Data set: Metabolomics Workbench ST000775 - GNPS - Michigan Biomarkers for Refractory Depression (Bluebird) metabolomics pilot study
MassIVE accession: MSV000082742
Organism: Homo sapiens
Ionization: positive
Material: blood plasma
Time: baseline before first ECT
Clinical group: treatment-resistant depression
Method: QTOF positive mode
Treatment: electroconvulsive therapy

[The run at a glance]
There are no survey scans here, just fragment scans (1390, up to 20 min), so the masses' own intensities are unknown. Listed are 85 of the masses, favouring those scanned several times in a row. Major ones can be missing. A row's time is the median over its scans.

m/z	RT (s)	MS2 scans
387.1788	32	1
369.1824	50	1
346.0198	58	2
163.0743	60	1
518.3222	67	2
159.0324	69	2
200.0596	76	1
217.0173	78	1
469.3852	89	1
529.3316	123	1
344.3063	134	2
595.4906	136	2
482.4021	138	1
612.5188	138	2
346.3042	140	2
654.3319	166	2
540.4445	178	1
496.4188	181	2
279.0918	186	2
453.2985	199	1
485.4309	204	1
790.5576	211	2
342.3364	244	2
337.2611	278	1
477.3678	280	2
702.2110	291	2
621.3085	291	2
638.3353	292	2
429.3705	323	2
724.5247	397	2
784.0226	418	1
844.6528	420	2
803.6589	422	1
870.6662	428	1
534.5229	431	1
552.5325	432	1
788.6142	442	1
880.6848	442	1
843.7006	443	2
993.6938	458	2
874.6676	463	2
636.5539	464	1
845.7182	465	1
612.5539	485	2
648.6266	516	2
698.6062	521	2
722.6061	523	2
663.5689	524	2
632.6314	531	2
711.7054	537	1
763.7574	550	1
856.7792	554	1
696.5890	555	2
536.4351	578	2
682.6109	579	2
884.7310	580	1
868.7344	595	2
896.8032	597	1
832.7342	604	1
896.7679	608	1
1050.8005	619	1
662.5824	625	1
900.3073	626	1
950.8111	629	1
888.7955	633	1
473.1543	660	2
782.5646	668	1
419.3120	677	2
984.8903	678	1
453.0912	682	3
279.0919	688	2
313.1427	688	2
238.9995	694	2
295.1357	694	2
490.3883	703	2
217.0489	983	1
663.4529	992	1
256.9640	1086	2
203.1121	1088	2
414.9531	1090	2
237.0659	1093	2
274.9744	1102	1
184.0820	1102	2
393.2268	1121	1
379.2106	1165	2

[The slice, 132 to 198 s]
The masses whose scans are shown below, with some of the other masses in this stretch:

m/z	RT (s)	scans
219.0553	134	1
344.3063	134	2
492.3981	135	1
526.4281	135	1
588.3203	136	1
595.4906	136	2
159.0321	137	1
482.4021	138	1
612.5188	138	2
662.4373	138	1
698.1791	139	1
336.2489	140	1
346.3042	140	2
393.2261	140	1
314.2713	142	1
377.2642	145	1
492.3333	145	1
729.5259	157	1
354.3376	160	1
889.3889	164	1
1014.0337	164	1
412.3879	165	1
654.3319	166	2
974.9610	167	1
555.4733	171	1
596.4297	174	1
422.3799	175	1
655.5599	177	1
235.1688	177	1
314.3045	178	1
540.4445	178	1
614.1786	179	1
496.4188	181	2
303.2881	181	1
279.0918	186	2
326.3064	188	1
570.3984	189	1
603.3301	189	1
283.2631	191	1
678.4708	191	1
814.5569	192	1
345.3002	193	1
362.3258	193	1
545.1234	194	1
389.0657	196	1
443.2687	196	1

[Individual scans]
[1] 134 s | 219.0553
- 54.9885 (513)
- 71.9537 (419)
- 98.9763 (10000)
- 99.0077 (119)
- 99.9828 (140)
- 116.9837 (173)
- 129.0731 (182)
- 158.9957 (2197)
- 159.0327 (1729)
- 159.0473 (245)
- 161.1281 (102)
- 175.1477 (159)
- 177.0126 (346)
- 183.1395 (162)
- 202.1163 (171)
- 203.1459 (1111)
Reads as metal adduct ion. Confidence 0.60.

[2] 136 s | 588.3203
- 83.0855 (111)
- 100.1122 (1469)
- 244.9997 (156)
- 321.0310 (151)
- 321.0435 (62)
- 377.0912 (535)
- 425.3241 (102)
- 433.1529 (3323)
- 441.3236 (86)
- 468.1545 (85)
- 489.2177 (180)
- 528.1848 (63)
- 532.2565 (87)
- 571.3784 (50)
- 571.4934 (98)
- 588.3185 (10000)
Low-mass fragments fit 100.1122 C6H14N+. Ranked ion formulas (unconfirmed): C29H52NO7P2+, score 0.10. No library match.

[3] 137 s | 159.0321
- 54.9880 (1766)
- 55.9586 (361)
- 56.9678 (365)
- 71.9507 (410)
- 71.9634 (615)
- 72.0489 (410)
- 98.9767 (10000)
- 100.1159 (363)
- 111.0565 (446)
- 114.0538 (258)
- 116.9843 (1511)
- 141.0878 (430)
Reads as inorganic or metal-containing ion. Confidence 0.80.

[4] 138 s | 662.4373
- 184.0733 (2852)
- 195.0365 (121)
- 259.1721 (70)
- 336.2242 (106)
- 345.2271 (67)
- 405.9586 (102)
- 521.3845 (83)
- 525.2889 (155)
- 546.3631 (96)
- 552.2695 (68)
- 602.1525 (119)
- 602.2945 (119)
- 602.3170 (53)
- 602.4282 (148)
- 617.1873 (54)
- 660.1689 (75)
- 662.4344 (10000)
Ranked ion formulas (unconfirmed): C34H65NO9P+, score 0.27. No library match.

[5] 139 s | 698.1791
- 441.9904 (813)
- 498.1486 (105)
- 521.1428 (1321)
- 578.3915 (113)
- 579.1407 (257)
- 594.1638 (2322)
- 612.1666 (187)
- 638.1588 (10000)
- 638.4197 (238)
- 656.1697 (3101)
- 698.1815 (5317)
Precursor loses C2H2O to 656.1697, C2H4O2 to 638.1588. No confident formula. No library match.

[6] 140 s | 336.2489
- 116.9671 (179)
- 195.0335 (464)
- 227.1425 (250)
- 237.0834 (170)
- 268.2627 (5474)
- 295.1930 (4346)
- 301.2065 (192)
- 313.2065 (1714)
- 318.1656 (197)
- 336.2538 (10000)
Tentative composition C20H34NO3+.

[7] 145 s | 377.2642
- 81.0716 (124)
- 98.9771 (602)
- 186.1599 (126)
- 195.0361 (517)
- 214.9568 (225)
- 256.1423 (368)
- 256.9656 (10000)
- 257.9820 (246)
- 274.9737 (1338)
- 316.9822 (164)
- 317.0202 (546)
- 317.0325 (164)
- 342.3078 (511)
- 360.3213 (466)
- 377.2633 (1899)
Tentative composition C21H38NaO4+. Another ion of the same compound would help confirm this. Much of the strong signal is not assigned to this ion.

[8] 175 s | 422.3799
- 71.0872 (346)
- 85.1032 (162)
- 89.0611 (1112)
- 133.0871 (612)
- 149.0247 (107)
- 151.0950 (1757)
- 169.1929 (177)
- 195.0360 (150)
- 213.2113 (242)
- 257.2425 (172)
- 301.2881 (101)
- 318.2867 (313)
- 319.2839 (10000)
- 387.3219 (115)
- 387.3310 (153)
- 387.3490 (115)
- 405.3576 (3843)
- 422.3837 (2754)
Precursor loses NH3 to 405.3576. Low-mass fragments fit 133.0871 C6H13O3+. No confident formula. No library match.

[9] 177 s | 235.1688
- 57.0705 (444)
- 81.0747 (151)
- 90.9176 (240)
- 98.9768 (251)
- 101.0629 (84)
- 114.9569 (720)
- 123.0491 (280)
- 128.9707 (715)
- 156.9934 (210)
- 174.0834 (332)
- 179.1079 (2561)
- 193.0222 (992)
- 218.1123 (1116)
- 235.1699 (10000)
[M+H]+ of C15H22O2, probably 3,5-Ditert-butyl-4-hydroxybenzaldehyde, CC(C)(C)c1cc(C=O)cc(C(C)(C)C)c1O.

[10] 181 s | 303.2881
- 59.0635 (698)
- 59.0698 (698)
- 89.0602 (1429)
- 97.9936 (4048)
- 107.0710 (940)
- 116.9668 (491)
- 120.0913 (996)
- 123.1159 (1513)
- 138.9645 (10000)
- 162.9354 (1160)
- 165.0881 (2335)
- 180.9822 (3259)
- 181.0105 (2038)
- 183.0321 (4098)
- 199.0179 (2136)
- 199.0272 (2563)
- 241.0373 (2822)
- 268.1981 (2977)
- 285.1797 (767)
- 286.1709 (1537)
Low-mass fragments fit 107.0710 C4H11O3+, 89.0602 C4H9O2+. No confident formula. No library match.

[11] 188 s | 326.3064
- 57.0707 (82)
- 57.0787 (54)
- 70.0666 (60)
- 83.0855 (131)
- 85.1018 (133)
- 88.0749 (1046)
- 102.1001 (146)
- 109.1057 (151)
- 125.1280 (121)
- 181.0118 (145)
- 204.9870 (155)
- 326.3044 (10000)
Tentative composition C20H40NO2+. This scan alone may not settle the call. Confidence 0.87.
Peaks: 57.0707 C4H9+; 83.0855 C6H11+; 85.1018 C6H13+; 88.0749 C4H10NO+; 326.3044 C20H40NO2+ precursor

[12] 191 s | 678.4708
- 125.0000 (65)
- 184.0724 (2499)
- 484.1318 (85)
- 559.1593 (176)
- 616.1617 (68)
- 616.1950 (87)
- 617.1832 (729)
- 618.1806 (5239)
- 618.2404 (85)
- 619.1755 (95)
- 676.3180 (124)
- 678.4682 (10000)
Tentative composition C35H69NO9P+.

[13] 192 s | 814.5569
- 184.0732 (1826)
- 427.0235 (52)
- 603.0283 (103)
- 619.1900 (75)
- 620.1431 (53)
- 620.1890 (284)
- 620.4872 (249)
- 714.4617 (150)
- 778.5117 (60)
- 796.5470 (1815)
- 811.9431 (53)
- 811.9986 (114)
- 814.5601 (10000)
Tentative composition C44H81NO10P+. Confidence 0.83. Class: Glycerophospholipids.
Peaks: 184.0732 C5H15NO4P+; 796.5470 C44H79NO9P+; 814.5601 C44H81NO10P+ precursor

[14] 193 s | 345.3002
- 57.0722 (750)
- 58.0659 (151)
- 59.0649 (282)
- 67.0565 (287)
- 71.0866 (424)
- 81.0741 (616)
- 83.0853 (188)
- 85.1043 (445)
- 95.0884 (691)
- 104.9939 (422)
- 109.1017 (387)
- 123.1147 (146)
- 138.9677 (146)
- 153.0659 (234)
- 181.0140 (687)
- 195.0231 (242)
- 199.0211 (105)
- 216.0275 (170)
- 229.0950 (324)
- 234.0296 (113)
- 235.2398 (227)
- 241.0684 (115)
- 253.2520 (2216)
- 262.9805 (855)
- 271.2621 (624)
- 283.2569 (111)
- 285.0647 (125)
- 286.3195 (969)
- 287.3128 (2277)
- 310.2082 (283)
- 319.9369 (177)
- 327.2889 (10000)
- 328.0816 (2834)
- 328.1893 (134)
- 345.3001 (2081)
C20H41O4+; most likely C20H40O4 as [M+H]+. No structure assigned. This scan alone may not settle the call. Confidence 0.77.
Peaks: 71.0866 C5H11+; 253.2520 C17H33O+; 271.2621 C17H35O2+; 327.2889 C20H39O3+; 345.3001 C20H41O4+ precursor

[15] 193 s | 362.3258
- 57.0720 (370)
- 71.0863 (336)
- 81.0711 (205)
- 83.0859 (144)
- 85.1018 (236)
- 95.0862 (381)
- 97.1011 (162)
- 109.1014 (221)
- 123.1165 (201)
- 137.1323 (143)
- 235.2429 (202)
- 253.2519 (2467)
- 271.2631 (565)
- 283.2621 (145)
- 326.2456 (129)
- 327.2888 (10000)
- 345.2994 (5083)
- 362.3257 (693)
Elutes with scan 14, and the two masses fit one molecule, C20H40O4, as [M+H]+ there and [M+NH4]+ here. Likely the lipid MG 17:0 (C20H40O4, [M+NH4]+). Confidence 0.83.
Peaks: 253.2519 C17H33O+; 271.2631 C17H35O2+; 327.2888 C20H39O3+; 345.2994 C20H41O4+; 362.3257 C20H44NO4+ precursor

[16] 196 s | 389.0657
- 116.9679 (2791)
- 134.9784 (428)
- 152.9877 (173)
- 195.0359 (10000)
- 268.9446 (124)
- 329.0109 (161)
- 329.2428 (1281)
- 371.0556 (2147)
The ion at 195.0359 would be the monomer if this is a proton-bound dimer. Precursor loses H2O to 371.0556. Ranked ion formulas (unconfirmed): C13H18N4O6PS+, score 0.35. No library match.

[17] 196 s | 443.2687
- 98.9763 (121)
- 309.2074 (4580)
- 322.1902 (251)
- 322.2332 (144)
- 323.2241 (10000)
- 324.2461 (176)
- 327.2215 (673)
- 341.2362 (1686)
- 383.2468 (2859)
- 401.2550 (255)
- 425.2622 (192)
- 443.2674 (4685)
Ranked ion formulas (unconfirmed): C29H35N2O2+, score 0.11. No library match.

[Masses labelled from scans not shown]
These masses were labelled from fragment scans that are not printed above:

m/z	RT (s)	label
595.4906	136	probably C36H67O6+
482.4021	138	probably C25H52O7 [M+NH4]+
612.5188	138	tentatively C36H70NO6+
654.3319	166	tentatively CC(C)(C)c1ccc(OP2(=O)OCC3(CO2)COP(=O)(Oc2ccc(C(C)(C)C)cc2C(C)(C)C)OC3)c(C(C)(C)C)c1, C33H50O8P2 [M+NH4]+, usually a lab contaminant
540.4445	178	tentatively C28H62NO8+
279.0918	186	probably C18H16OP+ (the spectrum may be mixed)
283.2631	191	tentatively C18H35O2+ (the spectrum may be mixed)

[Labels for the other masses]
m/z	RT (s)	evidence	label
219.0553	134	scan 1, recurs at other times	probably a metal adduct ion (perhaps background, or a peak's tail)
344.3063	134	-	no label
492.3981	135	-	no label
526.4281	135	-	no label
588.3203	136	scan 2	no label
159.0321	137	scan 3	probably an inorganic or metal-containing ion
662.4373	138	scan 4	no label
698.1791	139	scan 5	no label
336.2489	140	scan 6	tentatively C20H34NO3+
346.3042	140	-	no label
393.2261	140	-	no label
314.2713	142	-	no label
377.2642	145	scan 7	tentatively C21H38NaO4+ (the spectrum may be mixed)
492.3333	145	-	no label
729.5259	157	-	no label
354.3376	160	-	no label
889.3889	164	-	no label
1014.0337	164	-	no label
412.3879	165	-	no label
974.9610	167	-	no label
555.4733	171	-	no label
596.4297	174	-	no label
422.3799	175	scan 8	no label
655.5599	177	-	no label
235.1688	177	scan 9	likely 3,5-Ditert-butyl-4-hydroxybenzaldehyde, C15H22O2 [M+H]+, usually a lab contaminant
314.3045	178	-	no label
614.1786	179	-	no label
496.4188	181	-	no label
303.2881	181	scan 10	no label
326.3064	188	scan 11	tentatively C20H40NO2+
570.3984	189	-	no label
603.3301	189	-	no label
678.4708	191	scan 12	tentatively C35H69NO9P+
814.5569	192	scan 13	tentatively C44H81NO10P+
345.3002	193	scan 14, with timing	probably [M+H]+ of the molecule that gives 362.3258 (likely MG 17:0)
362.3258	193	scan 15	likely MG 17:0, C20H40O4 [M+NH4]+
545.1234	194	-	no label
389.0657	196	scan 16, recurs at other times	no label (perhaps background, or a peak's tail)
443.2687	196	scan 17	no label

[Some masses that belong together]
- At 193 s, 2 masses probably come from one molecule, likely MG 17:0 (C20H40O4): 362.3258 [M+NH4]+ and 345.3002 [M+H]+.